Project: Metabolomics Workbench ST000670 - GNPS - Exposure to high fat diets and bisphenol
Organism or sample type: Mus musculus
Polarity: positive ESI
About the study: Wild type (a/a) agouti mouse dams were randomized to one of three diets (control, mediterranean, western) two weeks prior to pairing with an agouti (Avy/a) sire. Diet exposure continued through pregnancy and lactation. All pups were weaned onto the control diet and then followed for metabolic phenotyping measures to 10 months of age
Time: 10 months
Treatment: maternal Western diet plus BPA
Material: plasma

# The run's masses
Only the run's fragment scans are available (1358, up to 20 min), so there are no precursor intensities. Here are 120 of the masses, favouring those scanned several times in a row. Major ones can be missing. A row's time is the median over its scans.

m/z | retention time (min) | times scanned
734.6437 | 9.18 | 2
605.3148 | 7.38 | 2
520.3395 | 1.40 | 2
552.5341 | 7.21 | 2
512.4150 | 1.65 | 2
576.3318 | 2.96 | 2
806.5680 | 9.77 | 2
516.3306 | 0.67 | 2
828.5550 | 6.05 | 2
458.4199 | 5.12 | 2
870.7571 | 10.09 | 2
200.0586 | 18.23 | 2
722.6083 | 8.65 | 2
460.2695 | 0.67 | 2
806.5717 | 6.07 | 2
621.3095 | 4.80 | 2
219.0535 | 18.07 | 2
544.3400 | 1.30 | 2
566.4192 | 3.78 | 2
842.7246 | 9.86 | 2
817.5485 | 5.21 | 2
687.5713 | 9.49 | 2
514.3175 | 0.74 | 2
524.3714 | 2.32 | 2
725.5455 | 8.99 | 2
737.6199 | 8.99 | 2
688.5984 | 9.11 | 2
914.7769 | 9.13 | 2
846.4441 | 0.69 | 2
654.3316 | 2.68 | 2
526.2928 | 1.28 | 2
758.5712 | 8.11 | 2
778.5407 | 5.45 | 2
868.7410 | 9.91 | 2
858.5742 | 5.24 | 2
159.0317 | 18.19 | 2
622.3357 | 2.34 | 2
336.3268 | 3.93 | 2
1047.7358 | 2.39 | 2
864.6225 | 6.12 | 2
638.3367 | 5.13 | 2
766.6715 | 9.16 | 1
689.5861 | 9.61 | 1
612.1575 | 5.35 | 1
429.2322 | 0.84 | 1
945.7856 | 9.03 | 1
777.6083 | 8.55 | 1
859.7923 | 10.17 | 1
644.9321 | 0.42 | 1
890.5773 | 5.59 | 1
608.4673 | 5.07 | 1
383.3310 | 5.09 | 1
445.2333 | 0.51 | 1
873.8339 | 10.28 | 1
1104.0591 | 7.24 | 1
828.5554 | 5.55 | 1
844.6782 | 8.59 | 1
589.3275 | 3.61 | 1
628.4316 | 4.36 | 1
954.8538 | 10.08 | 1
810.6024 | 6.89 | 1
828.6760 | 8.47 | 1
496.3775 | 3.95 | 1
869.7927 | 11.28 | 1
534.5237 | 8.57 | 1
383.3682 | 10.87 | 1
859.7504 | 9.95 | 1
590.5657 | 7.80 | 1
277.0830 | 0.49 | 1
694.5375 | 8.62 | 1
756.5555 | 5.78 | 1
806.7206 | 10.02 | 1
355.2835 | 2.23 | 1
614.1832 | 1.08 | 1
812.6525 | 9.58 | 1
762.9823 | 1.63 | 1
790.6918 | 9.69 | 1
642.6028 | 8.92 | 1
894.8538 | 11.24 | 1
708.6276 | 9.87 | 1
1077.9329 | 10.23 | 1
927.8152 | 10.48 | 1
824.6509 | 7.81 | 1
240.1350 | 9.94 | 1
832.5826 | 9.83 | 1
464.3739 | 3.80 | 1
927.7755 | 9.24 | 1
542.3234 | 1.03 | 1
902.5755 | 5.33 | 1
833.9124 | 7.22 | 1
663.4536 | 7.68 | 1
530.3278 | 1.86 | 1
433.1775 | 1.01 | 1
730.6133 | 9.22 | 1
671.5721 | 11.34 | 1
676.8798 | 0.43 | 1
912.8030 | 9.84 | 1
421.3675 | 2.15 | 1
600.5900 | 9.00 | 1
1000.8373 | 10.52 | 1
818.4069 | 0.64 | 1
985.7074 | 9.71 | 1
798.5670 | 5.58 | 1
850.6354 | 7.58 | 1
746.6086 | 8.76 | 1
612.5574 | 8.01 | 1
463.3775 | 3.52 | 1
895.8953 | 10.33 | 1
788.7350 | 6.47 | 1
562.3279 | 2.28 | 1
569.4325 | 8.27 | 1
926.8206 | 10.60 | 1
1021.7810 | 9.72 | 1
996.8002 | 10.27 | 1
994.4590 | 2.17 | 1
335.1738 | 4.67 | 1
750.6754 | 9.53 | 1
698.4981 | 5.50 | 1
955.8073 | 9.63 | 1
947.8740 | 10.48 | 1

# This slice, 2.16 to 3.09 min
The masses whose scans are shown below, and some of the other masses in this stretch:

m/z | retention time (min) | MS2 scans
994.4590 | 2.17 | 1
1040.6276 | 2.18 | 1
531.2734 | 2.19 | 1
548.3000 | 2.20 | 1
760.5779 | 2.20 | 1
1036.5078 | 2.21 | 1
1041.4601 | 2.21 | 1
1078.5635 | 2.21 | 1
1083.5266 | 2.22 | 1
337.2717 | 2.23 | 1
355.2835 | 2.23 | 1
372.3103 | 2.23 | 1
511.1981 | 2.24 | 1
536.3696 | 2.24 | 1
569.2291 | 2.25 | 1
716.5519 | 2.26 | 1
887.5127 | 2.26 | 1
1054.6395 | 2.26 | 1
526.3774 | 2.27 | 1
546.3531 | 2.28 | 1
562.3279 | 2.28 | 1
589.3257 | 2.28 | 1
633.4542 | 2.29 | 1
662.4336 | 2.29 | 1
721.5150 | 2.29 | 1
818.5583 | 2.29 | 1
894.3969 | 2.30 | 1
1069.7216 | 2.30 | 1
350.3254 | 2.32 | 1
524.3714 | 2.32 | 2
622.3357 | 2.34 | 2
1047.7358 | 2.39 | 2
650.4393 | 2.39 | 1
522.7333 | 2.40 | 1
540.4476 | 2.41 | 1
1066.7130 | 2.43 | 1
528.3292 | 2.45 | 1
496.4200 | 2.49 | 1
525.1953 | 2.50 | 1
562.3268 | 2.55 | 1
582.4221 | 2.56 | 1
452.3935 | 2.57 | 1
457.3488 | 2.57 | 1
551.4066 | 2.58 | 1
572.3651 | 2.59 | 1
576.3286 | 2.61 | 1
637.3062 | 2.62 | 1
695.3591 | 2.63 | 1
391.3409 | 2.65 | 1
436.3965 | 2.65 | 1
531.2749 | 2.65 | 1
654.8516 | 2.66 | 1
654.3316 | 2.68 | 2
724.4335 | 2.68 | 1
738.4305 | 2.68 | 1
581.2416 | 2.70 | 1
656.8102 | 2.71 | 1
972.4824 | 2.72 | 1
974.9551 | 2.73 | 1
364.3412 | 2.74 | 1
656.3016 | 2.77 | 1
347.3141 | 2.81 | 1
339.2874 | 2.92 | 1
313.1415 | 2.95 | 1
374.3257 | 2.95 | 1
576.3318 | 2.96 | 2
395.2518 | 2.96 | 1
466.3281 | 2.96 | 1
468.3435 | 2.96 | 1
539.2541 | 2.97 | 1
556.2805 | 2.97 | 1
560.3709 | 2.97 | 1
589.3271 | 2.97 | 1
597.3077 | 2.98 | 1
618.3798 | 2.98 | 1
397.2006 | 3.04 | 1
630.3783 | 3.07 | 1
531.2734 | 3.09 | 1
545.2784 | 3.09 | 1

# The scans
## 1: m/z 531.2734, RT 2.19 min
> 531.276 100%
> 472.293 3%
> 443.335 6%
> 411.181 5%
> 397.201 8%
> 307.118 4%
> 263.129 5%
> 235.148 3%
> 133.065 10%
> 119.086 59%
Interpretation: Tentative composition C33H39O6+. This ion alone may not settle the call. Estimated probability 0.87.
Annotated peaks: 531.276: precursor; 411.181: C24H27O6+; 397.201: C24H29O5+; 307.118: C16H19O6+; 263.129: C15H19O4+; 235.148: C18H19+; 133.065: C9H9O+; 119.086: C9H11+

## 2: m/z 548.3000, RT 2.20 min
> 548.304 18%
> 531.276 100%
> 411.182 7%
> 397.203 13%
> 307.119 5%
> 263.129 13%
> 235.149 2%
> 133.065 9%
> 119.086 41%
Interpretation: Ion C33H42NO6+, likely [M+NH4]+ of C33H38O6; structure open. Estimated probability 0.90.
Annotated peaks: 548.304: precursor; 531.276: C33H39O6+ loss of NH3; 411.182: C24H27O6+; 397.203: C24H29O5+; 307.119: C16H19O6+; 263.129: C15H19O4+; 133.065: C9H9O+; 119.086: C9H11+

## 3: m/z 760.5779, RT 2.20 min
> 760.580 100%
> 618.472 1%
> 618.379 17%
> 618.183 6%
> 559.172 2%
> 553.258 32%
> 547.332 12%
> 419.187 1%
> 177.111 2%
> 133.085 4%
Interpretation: Tentative composition C38H82NO13+. This spectrum alone may not be enough to confirm it.

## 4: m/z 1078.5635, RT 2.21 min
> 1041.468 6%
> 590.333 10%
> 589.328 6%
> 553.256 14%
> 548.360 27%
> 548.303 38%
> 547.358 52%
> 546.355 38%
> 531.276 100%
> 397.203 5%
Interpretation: Elutes with scan 2, and together they fit one molecule, C33H38O6, as [M+NH4]+ there and [2M+NH4]+ here. The ion is then C66H80NO12+.

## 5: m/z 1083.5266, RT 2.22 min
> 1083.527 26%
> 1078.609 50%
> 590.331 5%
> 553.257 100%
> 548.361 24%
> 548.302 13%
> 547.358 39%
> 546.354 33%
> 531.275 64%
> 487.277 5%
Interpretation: Elutes with scan 2, and the two masses fit one molecule, C33H38O6, as [M+NH4]+ there and [2M+Na]+ here. So this ion is probably C66H76NaO12+.

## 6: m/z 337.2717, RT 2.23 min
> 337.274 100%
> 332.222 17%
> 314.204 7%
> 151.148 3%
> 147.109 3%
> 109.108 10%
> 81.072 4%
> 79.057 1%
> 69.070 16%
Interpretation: Tentative composition C21H37O3+. This scan alone may not settle the call.

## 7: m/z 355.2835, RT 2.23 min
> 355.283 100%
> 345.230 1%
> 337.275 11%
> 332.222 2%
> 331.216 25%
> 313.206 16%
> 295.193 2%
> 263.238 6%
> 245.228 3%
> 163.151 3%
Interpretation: Tentative composition C21H39O4+.

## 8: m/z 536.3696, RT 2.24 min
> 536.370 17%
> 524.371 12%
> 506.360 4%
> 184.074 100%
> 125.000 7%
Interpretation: Tentatively the lipid LPC 19:1 (C27H54NO7P, [M+H]+). Estimated probability 0.52.
Annotated peaks: 536.370: precursor; 184.074: C5H15NO4P+; 125.000: C2H6O4P+

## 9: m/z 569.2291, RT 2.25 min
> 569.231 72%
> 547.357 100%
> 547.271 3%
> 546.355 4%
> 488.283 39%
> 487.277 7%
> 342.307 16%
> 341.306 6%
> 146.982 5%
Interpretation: Appears at about the same time as scan 2, and together they fit one molecule, C33H38O6, as [M+NH4]+ there and [M+K]+ here. So this ion is probably C33H38KO6+.

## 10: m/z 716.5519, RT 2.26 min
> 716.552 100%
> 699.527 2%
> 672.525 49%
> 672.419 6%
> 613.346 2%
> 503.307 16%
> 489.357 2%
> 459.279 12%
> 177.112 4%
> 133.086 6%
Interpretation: Tentative composition C36H78NO12+.

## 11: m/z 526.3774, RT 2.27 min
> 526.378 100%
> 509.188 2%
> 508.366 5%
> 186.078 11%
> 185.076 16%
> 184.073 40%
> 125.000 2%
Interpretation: Tentative composition C26H55NO7P+. The selected precursor is its M+2 isotope peak. Estimated probability 0.81.

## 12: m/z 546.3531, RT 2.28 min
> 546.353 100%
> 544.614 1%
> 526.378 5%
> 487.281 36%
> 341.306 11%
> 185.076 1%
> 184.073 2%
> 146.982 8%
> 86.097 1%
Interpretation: Likely the lipid LPC 18:0 (C26H54NO7P, [M+Na]+). Estimated probability 0.74.
Annotated peaks: 546.353: precursor; 487.281: C23H45NaO7P+ loss of C3H9N; 341.306: C21H41O3+; 146.982: C2H5NaO4P+

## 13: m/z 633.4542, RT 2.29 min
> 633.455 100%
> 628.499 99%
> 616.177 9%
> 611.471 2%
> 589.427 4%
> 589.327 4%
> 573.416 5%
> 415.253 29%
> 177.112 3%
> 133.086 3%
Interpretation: Tentative composition C32H66NaO10+. This ion alone may not settle the call.

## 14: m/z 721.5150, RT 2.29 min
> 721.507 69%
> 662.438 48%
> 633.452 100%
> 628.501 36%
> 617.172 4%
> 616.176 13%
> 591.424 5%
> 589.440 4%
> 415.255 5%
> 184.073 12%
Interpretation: Tentative composition C36H74NaO12+. This ion alone may not settle the call. Estimated probability 0.60.
Annotated peaks: 721.507: precursor; 633.452: C32H66NaO10+ loss of C4H8O2; 415.255: C18H39O10+

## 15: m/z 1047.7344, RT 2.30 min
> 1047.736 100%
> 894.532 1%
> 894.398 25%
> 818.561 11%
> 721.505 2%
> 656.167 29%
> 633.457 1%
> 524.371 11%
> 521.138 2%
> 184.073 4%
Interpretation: Ion formula C52H109N2O14P2+; adduct and structure open. This scan alone may not settle the call.

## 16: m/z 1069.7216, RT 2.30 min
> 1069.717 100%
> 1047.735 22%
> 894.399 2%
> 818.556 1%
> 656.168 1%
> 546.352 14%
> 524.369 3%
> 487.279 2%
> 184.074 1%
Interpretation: Elutes with scan 12, and together they fit one molecule, C26H54NO7P, as [M+Na]+ there and [2M+Na]+ here. The ion is then C52H108N2NaO14P2+.

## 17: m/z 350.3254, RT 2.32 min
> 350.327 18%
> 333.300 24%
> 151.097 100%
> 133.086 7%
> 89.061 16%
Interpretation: Likely 2-[2-(2-tridecoxyethoxy)ethoxy]ethanol, CCCCCCCCCCCCCOCCOCCOCCO or a close isomer (C19H40O4, [M+NH4]+). Estimated probability 0.72.
Annotated peaks: 350.327: precursor; 333.300: C19H41O4+ loss of NH3; 151.097: C6H15O4+

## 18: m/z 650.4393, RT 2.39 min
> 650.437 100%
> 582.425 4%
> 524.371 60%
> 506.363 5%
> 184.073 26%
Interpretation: Likely the lipid PC 25:1;O (C33H64NO9P, [M+H]+). Estimated probability 0.85.
Annotated peaks: 650.437: precursor; 524.371: C26H55NO7P+; 506.363: C26H53NO6P+; 184.073: C5H15NO4P+

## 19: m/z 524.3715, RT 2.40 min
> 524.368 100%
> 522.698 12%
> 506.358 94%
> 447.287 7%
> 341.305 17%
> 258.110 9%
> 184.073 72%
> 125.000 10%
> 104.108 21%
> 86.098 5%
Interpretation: Appears at about the same time as scan 12, and the two masses fit one molecule, C26H54NO7P, as [M+Na]+ there and [M+H]+ here. Lipid: LPC 18:0 (C26H54NO7P, [M+H]+).
Annotated peaks: 524.368: precursor; 506.358: C26H53NO6P+ loss of H2O; 447.287: C23H44O6P+; 341.305: C21H41O3+; 184.073: C5H15NO4P+; 125.000: C2H6O4P+; 104.108: C5H14NO+; 86.098: C5H12N+

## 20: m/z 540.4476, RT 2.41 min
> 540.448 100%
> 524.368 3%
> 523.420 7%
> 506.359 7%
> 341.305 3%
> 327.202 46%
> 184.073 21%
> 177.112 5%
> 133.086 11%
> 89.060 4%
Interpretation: Precursor loses NH3 to 523.420. Small ions: 89.060 C4H9O2+. Formula: undetermined. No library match.

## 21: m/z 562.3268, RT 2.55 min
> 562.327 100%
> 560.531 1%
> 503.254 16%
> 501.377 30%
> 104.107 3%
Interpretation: Precursor loses C3H9N to 503.254. Small ions: 104.107 C5H14NO+. Formula: undetermined. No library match.

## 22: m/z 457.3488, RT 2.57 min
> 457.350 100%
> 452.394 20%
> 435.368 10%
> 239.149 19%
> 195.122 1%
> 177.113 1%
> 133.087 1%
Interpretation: Ion C24H50NaO6+, likely [M+Na]+ of C24H50O6; structure open.

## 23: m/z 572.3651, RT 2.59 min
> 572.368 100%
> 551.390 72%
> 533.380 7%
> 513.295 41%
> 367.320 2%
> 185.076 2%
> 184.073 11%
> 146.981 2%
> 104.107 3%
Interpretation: Ion formula C28H56NNaO7P+; adduct and structure open. This scan alone may not settle the call.

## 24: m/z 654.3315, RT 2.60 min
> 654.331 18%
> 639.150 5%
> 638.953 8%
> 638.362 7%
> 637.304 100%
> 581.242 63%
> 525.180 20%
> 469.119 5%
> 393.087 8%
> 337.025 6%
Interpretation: [M+NH4]+ of C33H50O8P2; best candidate, uncertain: CC(C)(C)c1ccc(OP2(=O)OCC3(CO2)COP(=O)(Oc2ccc(C(C)(C)C)cc2C(C)(C)C)OC3)c(C(C)(C)C)c1. Estimated probability 0.63.
Annotated peaks: 654.331: precursor; 637.304: C33H51O8P2+ loss of NH3; 581.242: C29H43O8P2+ loss of C4H11N; 525.180: C25H35O8P2+; 469.119: C21H27O8P2+; 393.087: C15H23O8P2+
Ranked candidates for C33H50O8P2 [M+NH4]+: CC(C)(C)c1ccc(OP2(=O)OCC3(CO2)COP(=O)(Oc2ccc(C(C)(C)C)cc2C(C)(C)C)OC3)c(C(C)(C)C)c1: 0.63; none of these: 0.37

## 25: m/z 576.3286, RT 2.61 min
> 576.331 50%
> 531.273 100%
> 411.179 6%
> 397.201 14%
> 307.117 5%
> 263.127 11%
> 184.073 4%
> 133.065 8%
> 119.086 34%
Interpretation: Precursor loses C2H7N to 531.273. Small ions: 119.086 C9H11+. Tentative formulas, best first: C26H52NNaO9P+ 0.15; C28H51NO9P+ 0.09. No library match.

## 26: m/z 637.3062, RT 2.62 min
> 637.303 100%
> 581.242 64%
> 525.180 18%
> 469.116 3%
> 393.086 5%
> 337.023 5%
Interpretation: Appears at about the same time as scan 24, and together they fit one molecule, C33H50O8P2, as [M+NH4]+ there and [M+H]+ here. That would make the ion C33H51O8P2+.
Annotated peaks: 637.303: precursor; 581.242: C29H43O8P2+ loss of C4H8; 525.180: C25H35O8P2+; 469.116: C21H27O8P2+; 393.086: C15H23O8P2+

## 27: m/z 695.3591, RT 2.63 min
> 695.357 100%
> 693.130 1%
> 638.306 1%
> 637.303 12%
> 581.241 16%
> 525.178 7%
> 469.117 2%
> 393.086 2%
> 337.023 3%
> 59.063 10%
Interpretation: Tentative composition C35H57N2O8P2+. This ion alone may not settle the call. Estimated probability 0.73.
Annotated peaks: 695.357: precursor; 637.303: C33H51O8P2+ loss of C2H6N2; 581.241: C29H43O8P2+; 525.178: C25H35O8P2+; 469.117: C21H27O8P2+

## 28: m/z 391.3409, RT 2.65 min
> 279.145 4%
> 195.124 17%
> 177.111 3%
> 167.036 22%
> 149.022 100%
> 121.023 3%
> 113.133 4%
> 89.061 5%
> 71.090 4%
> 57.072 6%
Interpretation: Tentative composition C22H47O5+. This scan alone may not settle the call.

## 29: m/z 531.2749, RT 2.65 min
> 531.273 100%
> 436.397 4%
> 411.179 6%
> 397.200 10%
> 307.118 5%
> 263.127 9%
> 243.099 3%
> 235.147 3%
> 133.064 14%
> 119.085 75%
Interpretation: Tentative composition C33H39O6+. This ion alone may not settle the call. Estimated probability 0.66.
Annotated peaks: 531.273: precursor; 411.179: C24H27O6+; 397.200: C24H29O5+; 307.118: C16H19O6+; 263.127: C15H19O4+; 235.147: C18H19+; 133.064: C9H9O+; 119.085: C9H11+

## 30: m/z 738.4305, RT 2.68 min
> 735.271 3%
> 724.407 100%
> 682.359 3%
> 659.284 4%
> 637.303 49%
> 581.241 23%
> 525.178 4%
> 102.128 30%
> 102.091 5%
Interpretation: Small ions: 102.128 C6H16N+. Tentative formulas, best first: C35H64NO15+ 0.17. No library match.

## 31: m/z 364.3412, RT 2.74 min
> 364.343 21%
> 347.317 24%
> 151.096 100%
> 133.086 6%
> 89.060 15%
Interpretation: Likely 2-[2-(2-tetradecoxyethoxy)ethoxy]ethanol, CCCCCCCCCCCCCCOCCOCCOCCO or a close isomer (C20H42O4, [M+NH4]+). Estimated probability 0.72. Likely class: Organooxygen compounds.
Annotated peaks: 364.343: precursor; 347.317: C20H43O4+ loss of NH3; 151.096: C6H15O4+

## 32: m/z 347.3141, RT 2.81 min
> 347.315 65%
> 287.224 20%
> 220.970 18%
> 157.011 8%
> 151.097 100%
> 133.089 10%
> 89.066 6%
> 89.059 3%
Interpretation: Comes out with scan 31, and the two masses fit one molecule, C20H42O4, as [M+NH4]+ there and [M+H]+ here. That would make the ion C20H43O4+.
Annotated peaks: 347.315: precursor; 151.097: C6H15O4+
Ranked candidates for C20H42O4 [M+H]+: 2-[2-(2-tetradecoxyethoxy)ethoxy]ethanol, CCCCCCCCCCCCCCOCCOCCOCCO: 0.42; 2-[2-(2-tetradecan-2-yloxyethoxy)ethoxy]ethanol, CCCCCCCCCCCCC(C)OCCOCCOCCO: 0.05; none of these: 0.53

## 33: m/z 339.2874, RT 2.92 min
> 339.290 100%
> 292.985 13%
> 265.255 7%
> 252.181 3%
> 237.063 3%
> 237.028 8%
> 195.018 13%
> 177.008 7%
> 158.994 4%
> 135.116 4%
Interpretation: Formula: undetermined. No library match.

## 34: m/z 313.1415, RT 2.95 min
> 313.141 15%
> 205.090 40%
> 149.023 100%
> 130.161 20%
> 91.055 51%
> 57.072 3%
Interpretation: Likely Benzyl butyl phthalate, CCCCOC(=O)c1ccccc1C(=O)OCc1ccccc1 or a close isomer (C19H20O4, [M+H]+). Estimated probability 0.80. Likely class: Benzene and substituted derivatives.
Annotated peaks: 313.141: precursor; 149.023: C8H5O3+; 91.055: C7H7+
Ranked candidates for C19H20O4 [M+H]+: Benzyl butyl phthalate, CCCCOC(=O)c1ccccc1C(=O)OCc1ccccc1: 0.44; none of these: 0.56

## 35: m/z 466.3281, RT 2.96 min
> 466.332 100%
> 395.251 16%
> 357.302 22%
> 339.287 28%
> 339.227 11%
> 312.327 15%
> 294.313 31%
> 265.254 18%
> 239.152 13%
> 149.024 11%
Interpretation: Ion C23H49NO6P+, likely [M+H]+ of C23H48NO6P; structure open. Estimated probability 0.85. Likely class: Glycerophospholipids. This scan alone may not settle the call.
Annotated peaks: 466.332: precursor; 339.287: C21H39O3+; 339.227: C16H36O5P+; 312.327: C20H42NO+; 294.313: C20H40N+; 265.254: C18H33O+; 149.024: C8H5O3+

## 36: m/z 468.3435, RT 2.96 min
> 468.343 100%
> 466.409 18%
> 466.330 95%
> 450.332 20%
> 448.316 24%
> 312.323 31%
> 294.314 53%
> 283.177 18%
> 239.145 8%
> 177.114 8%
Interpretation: Ion formula C23H51NO6P+; adduct and structure open. This scan alone may not settle the call.

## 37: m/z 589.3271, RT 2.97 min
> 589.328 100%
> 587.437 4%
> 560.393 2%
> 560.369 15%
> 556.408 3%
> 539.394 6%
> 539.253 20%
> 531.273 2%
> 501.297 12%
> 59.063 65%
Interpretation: Tentative composition C35H45N2O6+. This ion alone may not settle the call.

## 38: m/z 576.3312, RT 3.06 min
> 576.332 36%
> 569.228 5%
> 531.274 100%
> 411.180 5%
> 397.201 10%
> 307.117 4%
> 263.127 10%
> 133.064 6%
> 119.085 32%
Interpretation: Precursor loses C2H7N to 531.274. Tentative formulas, best first: C28H51NO9P+ 0.21. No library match.

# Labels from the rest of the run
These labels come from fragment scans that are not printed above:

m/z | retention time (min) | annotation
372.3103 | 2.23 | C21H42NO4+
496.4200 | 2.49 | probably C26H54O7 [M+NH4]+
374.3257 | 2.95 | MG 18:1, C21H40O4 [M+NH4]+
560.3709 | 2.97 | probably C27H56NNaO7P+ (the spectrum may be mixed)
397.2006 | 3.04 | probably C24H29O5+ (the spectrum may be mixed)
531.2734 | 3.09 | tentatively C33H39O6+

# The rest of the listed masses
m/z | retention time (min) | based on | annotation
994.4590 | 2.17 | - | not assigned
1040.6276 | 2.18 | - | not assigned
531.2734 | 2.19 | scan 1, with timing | probably [M+H]+ of the molecule that gives 548.3000 (C33H38O6)
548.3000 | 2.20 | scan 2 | probably C33H38O6 [M+NH4]+
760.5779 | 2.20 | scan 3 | tentatively C38H82NO13+
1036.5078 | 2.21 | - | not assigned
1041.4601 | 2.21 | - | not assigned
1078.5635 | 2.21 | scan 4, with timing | probably [2M+NH4]+ of the molecule that gives 548.3000 (C33H38O6)
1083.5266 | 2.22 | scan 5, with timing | probably [2M+Na]+ of the molecule that gives 548.3000 (C33H38O6)
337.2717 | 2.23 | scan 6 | tentatively C21H37O3+
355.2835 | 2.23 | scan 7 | tentatively C21H39O4+
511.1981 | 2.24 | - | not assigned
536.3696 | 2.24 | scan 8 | tentatively LPC 19:1, C27H54NO7P [M+H]+
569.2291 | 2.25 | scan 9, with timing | probably [M+K]+ of the molecule that gives 548.3000 (C33H38O6)
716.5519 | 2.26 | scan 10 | tentatively C36H78NO12+
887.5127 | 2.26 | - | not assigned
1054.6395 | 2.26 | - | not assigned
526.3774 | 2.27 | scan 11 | perhaps an isotope peak of C26H55NO7P+
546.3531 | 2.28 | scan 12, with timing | probably [M+Na]+ of the molecule that gives 524.3714 (LPC 18:0)
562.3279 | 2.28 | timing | probably [M+K]+ of the molecule that gives 524.3714 (LPC 18:0)
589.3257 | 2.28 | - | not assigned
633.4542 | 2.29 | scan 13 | tentatively C32H66NaO10+
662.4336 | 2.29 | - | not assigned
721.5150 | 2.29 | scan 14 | tentatively C36H74NaO12+
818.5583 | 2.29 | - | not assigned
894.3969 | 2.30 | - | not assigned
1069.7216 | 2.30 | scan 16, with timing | probably [2M+Na]+ of the molecule that gives 524.3714 (LPC 18:0)
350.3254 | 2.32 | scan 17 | likely 2-[2-(2-tridecoxyethoxy)ethoxy]ethanol or an isomer, C19H40O4 [M+NH4]+, usually a lab contaminant
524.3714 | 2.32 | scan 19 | LPC 18:0, C26H54NO7P [M+H]+
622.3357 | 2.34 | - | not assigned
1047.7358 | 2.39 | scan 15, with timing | probably [2M+H]+ of the molecule that gives 524.3714 (LPC 18:0)
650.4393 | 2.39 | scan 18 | likely PC 25:1;O, C33H64NO9P [M+H]+
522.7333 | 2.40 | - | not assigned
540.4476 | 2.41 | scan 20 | not assigned
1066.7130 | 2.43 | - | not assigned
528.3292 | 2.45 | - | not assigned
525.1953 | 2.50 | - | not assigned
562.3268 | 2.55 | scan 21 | not assigned
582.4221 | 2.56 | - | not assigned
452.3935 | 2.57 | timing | probably [M+NH4]+ of the molecule that gives 457.3488 (C24H50O6)
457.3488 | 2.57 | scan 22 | probably C24H50O6 [M+Na]+
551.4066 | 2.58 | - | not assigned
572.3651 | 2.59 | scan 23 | probably C28H56NNaO7P+
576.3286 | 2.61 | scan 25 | not assigned
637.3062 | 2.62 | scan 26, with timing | probably [M+H]+ of the molecule that gives 654.3316 (C33H50O8P2), usually a lab contaminant
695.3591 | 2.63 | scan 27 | tentatively C35H57N2O8P2+
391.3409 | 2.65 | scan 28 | tentatively C22H47O5+
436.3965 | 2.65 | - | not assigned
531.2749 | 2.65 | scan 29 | tentatively C33H39O6+
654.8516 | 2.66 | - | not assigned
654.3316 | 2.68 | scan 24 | tentatively CC(C)(C)c1ccc(OP2(=O)OCC3(CO2)COP(=O)(Oc2ccc(C(C)(C)C)cc2C(C)(C)C)OC3)c(C(C)(C)C)c1, C33H50O8P2 [M+NH4]+, usually a lab contaminant
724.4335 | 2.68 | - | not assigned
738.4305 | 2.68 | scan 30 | not assigned
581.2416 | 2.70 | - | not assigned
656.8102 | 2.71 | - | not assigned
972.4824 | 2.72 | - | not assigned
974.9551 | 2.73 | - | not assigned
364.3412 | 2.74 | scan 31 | likely 2-[2-(2-tetradecoxyethoxy)ethoxy]ethanol or an isomer, C20H42O4 [M+NH4]+, usually a lab contaminant
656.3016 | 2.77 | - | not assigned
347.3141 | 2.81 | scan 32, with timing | probably [M+H]+ of the molecule that gives 364.3412 (likely 2-[2-(2-tetradecoxyethoxy)ethoxy]ethanol or an isomer), usually a lab contaminant
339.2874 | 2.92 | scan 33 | not assigned
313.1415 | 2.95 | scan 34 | likely Benzyl butyl phthalate or an isomer, C19H20O4 [M+H]+, usually a lab contaminant
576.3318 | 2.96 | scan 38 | not assigned
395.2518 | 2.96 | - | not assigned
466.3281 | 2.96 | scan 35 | probably C23H48NO6P [M+H]+
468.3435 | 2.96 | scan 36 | probably C23H51NO6P+
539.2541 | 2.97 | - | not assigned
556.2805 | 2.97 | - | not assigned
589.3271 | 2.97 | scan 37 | tentatively C35H45N2O6+
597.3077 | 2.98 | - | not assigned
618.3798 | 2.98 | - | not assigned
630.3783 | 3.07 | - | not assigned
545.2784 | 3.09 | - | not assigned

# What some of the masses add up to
- At 2.20 min, 5 masses probably come from one molecule, C33H38O6: 548.3000 [M+NH4]+, 531.2734 [M+H]+, 569.2291 [M+K]+, 1083.5266 [2M+Na]+ and 1078.5635 [2M+NH4]+.
- At 2.32 min, 5 masses probably come from one molecule, LPC 18:0 (C26H54NO7P): 524.3714 [M+H]+, 546.3531 [M+Na]+, 562.3279 [M+K]+, 1047.7358 [2M+H]+ and 1069.7216 [2M+Na]+.
- At 2.57 min, 2 masses probably come from one molecule, C24H50O6: 457.3488 [M+Na]+ and 452.3935 [M+NH4]+.
- At 2.68 min, 2 masses probably come from one molecule, tentatively CC(C)(C)c1ccc(OP2(=O)OCC3(CO2)COP(=O)(Oc2ccc(C(C)(C)C)cc2C(C)(C)C)OC3)c(C(C)(C)C)c1 (C33H50O8P2), usually a lab contaminant: 654.3316 [M+NH4]+ and 637.3062 [M+H]+.
- At 2.74 min, 2 masses probably come from one molecule, likely 2-[2-(2-tetradecoxyethoxy)ethoxy]ethanol or an isomer (C20H42O4), usually a lab contaminant: 364.3412 [M+NH4]+ and 347.3141 [M+H]+.